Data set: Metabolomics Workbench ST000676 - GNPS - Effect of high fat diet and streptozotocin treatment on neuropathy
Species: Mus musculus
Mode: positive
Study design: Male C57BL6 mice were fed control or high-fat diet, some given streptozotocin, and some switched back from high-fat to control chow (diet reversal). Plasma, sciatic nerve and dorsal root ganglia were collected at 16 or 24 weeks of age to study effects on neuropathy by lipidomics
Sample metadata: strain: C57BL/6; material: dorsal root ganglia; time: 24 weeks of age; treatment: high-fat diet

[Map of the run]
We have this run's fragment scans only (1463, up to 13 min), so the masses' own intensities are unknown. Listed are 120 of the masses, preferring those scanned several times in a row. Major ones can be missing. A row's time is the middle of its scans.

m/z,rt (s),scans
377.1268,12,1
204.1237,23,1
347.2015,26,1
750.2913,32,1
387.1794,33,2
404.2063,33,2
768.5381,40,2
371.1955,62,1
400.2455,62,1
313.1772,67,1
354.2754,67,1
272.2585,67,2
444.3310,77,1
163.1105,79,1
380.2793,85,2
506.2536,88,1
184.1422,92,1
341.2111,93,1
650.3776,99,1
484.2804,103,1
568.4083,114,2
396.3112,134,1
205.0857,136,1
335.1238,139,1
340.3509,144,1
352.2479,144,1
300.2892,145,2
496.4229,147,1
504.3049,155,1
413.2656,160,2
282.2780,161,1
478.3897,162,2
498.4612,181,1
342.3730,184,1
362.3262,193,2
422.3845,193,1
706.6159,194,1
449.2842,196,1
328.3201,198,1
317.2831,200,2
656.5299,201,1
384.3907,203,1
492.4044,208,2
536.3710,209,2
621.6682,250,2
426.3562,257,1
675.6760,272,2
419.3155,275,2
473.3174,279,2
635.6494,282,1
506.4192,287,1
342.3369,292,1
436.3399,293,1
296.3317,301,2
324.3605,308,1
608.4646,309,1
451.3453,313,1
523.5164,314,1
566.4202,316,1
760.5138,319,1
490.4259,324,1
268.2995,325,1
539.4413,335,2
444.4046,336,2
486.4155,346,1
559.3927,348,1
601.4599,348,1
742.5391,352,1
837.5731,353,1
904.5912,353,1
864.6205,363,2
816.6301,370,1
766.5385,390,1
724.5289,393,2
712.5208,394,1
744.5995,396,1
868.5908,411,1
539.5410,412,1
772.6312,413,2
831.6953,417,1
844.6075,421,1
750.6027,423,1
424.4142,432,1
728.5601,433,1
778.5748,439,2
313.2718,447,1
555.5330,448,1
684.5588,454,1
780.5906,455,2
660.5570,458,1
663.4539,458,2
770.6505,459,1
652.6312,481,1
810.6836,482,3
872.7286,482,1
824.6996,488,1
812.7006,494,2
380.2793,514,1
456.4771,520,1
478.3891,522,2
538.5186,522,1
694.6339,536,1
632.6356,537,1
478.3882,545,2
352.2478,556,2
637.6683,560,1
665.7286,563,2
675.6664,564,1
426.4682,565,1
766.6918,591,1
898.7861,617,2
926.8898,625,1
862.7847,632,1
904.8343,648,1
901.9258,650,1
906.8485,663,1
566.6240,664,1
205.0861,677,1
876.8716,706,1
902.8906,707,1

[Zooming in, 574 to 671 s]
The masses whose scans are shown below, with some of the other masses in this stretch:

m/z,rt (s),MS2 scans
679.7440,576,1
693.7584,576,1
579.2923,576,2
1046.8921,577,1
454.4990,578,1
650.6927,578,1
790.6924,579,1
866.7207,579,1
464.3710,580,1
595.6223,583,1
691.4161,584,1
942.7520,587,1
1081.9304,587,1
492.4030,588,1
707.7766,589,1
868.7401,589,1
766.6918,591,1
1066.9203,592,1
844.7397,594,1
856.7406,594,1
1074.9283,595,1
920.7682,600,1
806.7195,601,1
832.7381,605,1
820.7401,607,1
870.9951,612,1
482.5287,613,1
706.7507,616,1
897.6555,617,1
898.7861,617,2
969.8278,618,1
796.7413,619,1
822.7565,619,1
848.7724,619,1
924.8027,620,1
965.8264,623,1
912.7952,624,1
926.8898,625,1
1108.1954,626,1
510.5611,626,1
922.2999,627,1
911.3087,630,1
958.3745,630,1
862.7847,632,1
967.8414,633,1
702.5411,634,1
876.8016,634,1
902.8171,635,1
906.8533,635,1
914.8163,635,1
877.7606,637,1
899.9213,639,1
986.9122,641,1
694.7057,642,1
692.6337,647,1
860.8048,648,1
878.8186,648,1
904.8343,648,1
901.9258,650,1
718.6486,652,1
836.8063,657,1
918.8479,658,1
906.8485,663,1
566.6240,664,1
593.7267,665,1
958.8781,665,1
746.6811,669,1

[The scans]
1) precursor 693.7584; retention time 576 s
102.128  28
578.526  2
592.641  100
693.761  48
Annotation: Likely inorganic or metal-containing ion. (p = 0.80)

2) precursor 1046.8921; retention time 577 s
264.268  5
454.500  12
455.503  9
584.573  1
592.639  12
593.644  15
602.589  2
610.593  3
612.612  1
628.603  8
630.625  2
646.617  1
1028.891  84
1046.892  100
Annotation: Ion formula probably C64H120NO9+. Another ion of the same compound would help confirm this. (p = 0.64).
Peak assignments:
- 264.268: C18H34N+
- 454.500: C30H64NO+
- 592.639: C40H82NO+
- 628.603: C42H78NO2+
- 1028.891: C64H118NO8+
- 1046.892: C64H120NO9+ precursor

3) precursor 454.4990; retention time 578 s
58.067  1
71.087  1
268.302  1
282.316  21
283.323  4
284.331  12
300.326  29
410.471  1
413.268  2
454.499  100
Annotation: C30H64NO+; most likely C30H64NO as [M]+. No structure assigned. (p = 0.78).
Peak assignments:
- 282.316: C19H40N+
- 284.331: C19H42N+
- 300.326: C19H42NO+
- 410.471: C28H60N+
- 454.499: C30H64NO+ precursor

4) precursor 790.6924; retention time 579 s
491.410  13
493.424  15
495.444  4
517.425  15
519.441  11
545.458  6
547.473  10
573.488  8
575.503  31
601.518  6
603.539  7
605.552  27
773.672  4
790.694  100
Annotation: The ion is C49H92NO6+. (p = 1.00). Class: Glycerolipids.
Peak assignments:
- 491.410: C31H55O4+
- 493.424: C31H57O4+
- 495.444: C31H59O4+
- 517.425: C33H57O4+
- 519.441: C33H59O4+
- 545.458: C35H61O4+
- 547.473: C35H63O4+
- 573.488: C37H65O4+
- 575.503: C37H67O4+
- 601.518: C39H69O4+
- 605.552: C39H73O4+
- 790.694: C49H92NO6+ precursor

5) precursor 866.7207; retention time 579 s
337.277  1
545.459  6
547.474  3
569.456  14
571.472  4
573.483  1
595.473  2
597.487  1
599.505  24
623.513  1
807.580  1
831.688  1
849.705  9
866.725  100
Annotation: The ion is C55H96NO6+. (p = 0.99). Class: Glycerolipids.
Peak assignments:
- 547.474: C35H63O4+
- 569.456: C37H61O4+
- 571.472: C37H63O4+
- 595.473: C39H63O4+
- 597.487: C39H65O4+
- 599.505: C39H67O4+
- 831.688: C55H91O5+
- 866.725: C55H96NO6+ precursor

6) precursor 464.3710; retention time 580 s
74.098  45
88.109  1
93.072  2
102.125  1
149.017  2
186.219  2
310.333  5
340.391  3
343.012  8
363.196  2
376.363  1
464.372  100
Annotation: Ion formula probably C28H50NO4+. This scan alone may not settle the call.

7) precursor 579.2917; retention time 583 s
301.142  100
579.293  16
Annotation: The ion is C32H44NaO8+. This scan alone may not settle the call. (p = 0.93)

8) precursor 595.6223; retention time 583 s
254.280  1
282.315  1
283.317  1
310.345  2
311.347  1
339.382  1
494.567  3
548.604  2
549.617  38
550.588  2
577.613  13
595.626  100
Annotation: C39H80NO2+; most likely C39H79NO2 as [M+H]+. No structure assigned. (p = 0.83) Class: Carboxylic acids and derivatives. What was isolated is the M+1 isotope of that ion.

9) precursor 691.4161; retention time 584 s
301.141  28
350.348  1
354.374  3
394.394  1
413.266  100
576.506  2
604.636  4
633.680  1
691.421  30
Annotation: Ion formula probably C40H60NaO8+. This scan alone may not settle the call. (p = 0.62).
Peak assignments:
- 301.141: C16H22NaO4+
- 691.421: C40H60NaO8+ precursor

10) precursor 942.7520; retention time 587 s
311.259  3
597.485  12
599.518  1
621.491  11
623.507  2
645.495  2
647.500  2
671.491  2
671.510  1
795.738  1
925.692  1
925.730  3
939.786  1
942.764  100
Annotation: The ion is C61H100NO6+. (p = 0.99).
Peak assignments:
- 311.259: C19H35O3+
- 597.485: C39H65O4+
- 599.518: C43H67O+
- 645.495: C39H67NO6+•
- 647.500: C43H67O4+
- 671.491: C44H65NO4+•
- 795.738: C57H95O+
- 925.730: C61H97O6+
- 942.764: C61H100NO6+ precursor

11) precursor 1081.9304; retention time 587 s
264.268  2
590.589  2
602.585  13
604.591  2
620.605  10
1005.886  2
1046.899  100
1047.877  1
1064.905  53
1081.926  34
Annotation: C64H125N2O10+; most likely C64H121NO10 as [M+NH4]+. No structure assigned. (p = 0.97).
Peak assignments:
- 602.585: C40H76NO2+
- 1046.899: C64H120NO9+
- 1064.905: C64H122NO10+
- 1081.926: C64H125N2O10+ precursor
Possible structures for C64H121NO10 [M+NH4]+ (probability):
- CCCCCCCCCCCCCC=CC(O)C(COC1OC(CO)C(O)C(O)C1O)NC(=O)CCCCCCCCCC=CCCCCCCCCCCCCCCOC(=O)CCCCCCCCCCCCC 9%
- CCCCCCC=CCCCCCCCCCC(=O)OC1C(OCC(NC(=O)C(O)CCCCCCCCCCCCCCCCCCCC)C(O)C=CCCCCCCCCCCCCC)OC(CO)C(O)C1O 5%
- CCCCCCCCC=CCCCCCCCC(=O)OCCCCCCCCCCCCCCCCCCCCCCCCCC(=O)NC(COC1OC(CO)C(O)C(O)C1O)C(O)C=CCCCCCCCCC 4%
- CCCCCCCCC=CCCCCCCCC(=O)OCCCCCCCCCCCCCCCCCCCCCC(=O)NC(COC1OC(CO)C(O)C(O)C1O)C(O)C=CCCCCCCCCCCCCC (in silico) 4%
- CCCCCCCCC=CCCCCCCCC(=O)OCCCCCCCCCCCCCCCCCCCCCCCC(=O)NC(COC1OC(CO)C(O)C(O)C1O)C(O)C=CCCCCCCCCCCC (in silico) 3%
- other 75%

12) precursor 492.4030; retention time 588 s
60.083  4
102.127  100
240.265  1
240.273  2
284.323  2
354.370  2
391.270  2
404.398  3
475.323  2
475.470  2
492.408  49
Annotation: Ion formula probably C30H54NO4+. This scan alone may not settle the call. (p = 0.80)

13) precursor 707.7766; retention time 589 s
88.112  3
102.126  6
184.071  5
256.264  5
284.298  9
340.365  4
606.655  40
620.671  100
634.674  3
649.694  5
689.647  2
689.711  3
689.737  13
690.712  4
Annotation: Candidate ion formulas, none certain: C47H99N2O+, score 0.30. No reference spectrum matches.

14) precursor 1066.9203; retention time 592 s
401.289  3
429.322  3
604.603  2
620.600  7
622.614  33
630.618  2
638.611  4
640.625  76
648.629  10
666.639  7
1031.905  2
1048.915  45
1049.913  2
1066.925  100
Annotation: [M+H]+ of C64H123NO10; a weak lead is CCCCCCCCCCCC=CC(O)C(COC1OC(CO)C(O)C(O)C1OC(=O)CCCCCCCCCCCCCCC)NC(=O)C(O)CCCCCCCCCCCCCCCCCCCCCCCC or something close to it. (p = 0.52). Class: Sphingolipids.
Peak assignments:
- 401.289: C22H41O6+
- 620.600: C40H78NO3+
- 622.614: C40H80NO3+
- 638.611: C40H80NO4+
- 640.625: C40H82NO4+
- 648.629: C42H82NO3+
- 666.639: C42H84NO4+
- 1048.915: C64H122NO9+
- 1066.925: C64H124NO10+ precursor

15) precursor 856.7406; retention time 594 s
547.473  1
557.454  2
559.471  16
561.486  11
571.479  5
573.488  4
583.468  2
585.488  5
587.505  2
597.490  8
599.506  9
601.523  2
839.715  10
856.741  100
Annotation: The ion is C54H98NO6+. (p = 1.00). Class: Glycerolipids.
Peak assignments:
- 547.473: C35H63O4+
- 557.454: C36H61O4+
- 559.471: C36H63O4+
- 561.486: C36H65O4+
- 573.488: C37H65O4+
- 585.488: C38H65O4+
- 587.505: C38H67O4+
- 597.490: C39H65O4+
- 599.506: C39H67O4+
- 601.523: C39H69O4+
- 839.715: C54H95O6+
- 856.741: C54H98NO6+ precursor

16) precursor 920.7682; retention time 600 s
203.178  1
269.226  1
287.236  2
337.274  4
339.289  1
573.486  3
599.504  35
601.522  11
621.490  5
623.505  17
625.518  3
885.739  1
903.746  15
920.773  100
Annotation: The ion is C59H102NO6+. (p = 0.99). Class: Glycerolipids.
Peak assignments:
- 269.226: C20H29+
- 287.236: C20H31O+
- 337.274: C21H37O3+
- 573.486: C37H65O4+
- 599.504: C39H67O4+
- 621.490: C41H65O4+
- 623.505: C41H67O4+
- 625.518: C41H69O4+
- 903.746: C59H99O6+
- 920.773: C59H102NO6+ precursor

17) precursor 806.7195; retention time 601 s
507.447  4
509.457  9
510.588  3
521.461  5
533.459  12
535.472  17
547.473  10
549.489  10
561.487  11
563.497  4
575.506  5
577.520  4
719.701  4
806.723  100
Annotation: Level 3: TG 47:2 | C50H92O6 | [M+NH4]+. Only the total of carbons and double bonds is known.
Peak assignments:
- 509.457: C32H61O4+
- 533.459: C34H61O4+
- 535.472: C34H63O4+
- 547.473: C35H63O4+
- 549.489: C35H65O4+
- 561.487: C36H65O4+
- 575.506: C37H67O4+
- 577.520: C37H69O4+
- 806.723: C50H96NO6+ precursor

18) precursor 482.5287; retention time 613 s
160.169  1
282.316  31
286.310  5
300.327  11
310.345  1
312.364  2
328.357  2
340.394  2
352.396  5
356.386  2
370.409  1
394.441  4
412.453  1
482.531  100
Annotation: The ion is C32H68NO+. (p = 0.99).
Peak assignments:
- 282.316: C19H40N+
- 286.310: C18H40NO+
- 300.327: C19H42NO+
- 312.364: C21H46N+
- 328.357: C21H46NO+
- 340.394: C23H50N+
- 394.441: C27H56N+
- 482.531: C32H68NO+ precursor

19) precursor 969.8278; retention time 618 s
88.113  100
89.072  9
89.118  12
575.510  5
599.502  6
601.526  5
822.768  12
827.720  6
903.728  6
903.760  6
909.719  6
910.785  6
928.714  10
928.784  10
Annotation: By mass alone: 89.072 C3H9N2O+, 88.113 C5H14N+. No formula scored well. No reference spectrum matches.

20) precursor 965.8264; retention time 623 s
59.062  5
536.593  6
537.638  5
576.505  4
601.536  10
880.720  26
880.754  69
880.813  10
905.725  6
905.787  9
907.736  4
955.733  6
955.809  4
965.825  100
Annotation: The ion is C61H109N2O6+. Another ion of the same compound would help confirm this. (p = 0.95).
Peak assignments:
- 601.536: C43H69O+
- 880.720: C55H96N2O6+•
- 880.754: C60H98NO3+
- 880.813: C58H106NO4+
- 905.787: C59H103NO5+•
- 965.825: C61H109N2O6+ precursor

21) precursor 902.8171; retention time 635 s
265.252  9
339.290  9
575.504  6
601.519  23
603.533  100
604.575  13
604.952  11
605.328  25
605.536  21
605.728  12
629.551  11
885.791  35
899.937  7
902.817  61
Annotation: The ion is C57H108NO6+. (p = 1.00). Class: Glycerolipids.
Peak assignments:
- 265.252: C18H33O+
- 339.290: C21H39O3+
- 575.504: C37H67O4+
- 601.519: C39H69O4+
- 603.533: C39H71O4+
- 605.536: C38H71NO4+•
- 629.551: C41H73O4+
- 885.791: C57H105O6+
- 902.817: C57H108NO6+ precursor

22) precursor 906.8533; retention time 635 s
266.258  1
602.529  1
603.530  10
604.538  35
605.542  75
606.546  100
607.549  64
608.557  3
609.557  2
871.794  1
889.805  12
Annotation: No formula scored well. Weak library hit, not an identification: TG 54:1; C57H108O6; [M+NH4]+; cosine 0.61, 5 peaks. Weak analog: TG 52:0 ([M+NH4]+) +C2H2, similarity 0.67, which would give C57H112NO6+.

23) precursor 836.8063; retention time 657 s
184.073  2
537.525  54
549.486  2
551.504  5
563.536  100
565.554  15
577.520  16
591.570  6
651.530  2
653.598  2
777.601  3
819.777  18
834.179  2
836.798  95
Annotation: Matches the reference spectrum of TG O-50:1: C53H102O5, ion [M+NH4]+.
Peak assignments:
- 537.525: C35H69O3+
- 551.504: C35H67O4+
- 563.536: C37H71O3+
- 565.554: C37H73O3+
- 836.798: C53H106NO5+ precursor

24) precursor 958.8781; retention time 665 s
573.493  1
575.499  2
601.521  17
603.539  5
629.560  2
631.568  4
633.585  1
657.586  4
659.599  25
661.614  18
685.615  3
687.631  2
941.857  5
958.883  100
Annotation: The ion is C61H116NO6+. (p = 1.00). Class: Glycerolipids.
Peak assignments:
- 575.499: C37H67O4+
- 601.521: C39H69O4+
- 631.568: C41H75O4+
- 633.585: C41H77O4+
- 659.599: C43H79O4+
- 661.614: C43H81O4+
- 685.615: C45H81O4+
- 687.631: C45H83O4+
- 941.857: C61H113O6+
- 958.883: C61H116NO6+ precursor

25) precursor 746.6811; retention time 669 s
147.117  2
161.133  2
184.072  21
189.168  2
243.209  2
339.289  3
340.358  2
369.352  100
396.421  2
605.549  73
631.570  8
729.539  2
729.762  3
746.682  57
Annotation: The ion is C51H88NO2+. (p = 1.00). Class: Steroids and steroid derivatives.
Peak assignments:
- 369.352: C27H45+
- 605.549: C42H71NO+•
- 746.682: C51H88NO2+ precursor

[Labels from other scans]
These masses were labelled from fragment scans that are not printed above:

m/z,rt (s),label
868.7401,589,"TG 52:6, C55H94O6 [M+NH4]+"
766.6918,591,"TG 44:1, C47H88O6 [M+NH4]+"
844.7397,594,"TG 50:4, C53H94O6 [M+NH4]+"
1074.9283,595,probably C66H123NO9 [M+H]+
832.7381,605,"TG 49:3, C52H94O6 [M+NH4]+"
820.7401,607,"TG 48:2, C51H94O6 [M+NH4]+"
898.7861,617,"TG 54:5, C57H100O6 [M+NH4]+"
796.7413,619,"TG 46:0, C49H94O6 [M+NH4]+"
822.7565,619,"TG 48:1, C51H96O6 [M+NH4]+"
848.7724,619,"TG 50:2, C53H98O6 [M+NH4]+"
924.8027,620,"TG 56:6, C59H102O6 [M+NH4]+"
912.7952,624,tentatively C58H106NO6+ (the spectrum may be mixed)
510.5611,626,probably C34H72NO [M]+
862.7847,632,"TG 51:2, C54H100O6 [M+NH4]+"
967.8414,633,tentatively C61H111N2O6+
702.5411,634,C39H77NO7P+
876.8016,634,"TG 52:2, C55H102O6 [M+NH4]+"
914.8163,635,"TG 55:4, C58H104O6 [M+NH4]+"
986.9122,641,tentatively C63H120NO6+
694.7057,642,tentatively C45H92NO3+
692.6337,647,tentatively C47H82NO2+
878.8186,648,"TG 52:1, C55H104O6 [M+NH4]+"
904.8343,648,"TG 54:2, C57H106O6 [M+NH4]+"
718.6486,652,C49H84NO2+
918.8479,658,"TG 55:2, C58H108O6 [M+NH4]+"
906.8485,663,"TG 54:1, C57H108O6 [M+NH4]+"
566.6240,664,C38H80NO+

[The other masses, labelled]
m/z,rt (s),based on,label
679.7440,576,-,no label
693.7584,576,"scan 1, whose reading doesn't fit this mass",no label
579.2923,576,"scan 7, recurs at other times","probably C32H44NaO8+ (perhaps background, or a peak's tail)"
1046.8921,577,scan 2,tentatively C64H120NO9+
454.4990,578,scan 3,probably C30H64NO [M]+
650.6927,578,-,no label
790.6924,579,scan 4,C49H92NO6+
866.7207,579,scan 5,C55H96NO6+
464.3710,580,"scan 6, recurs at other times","tentatively C28H50NO4+ (perhaps background, or a peak's tail)"
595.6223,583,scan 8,perhaps an isotope peak of C39H80NO2+
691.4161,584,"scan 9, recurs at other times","tentatively C40H60NaO8+ (perhaps background, or a peak's tail)"
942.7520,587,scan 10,C61H100NO6+
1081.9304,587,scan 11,probably C64H121NO10 [M+NH4]+
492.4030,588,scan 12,tentatively C30H54NO4+
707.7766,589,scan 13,no label
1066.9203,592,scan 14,"tentatively CCCCCCCCCCCC=CC(O)C(COC1OC(CO)C(O)C(O)C1OC(=O)CCCCCCCCCCCCCCC)NC(=O)C(O)CCCCCCCCCCCCCCCCCCCCCCCC or an isomer, C64H123NO10 [M+H]+"
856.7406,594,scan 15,C54H98NO6+
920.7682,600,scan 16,C59H102NO6+
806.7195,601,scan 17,"TG 47:2, C50H92O6 [M+NH4]+"
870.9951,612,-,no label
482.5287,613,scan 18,C32H68NO+
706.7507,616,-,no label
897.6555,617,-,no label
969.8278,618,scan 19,no label
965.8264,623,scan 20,probably C61H109N2O6+
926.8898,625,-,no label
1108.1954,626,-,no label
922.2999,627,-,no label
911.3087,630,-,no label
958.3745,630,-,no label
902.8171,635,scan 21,C57H108NO6+
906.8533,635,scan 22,no label
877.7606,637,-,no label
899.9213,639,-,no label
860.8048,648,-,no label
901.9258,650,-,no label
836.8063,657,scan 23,"putatively TG O-50:1, C53H102O5 [M+NH4]+"
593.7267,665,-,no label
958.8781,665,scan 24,C61H116NO6+
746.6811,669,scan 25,C51H88NO2+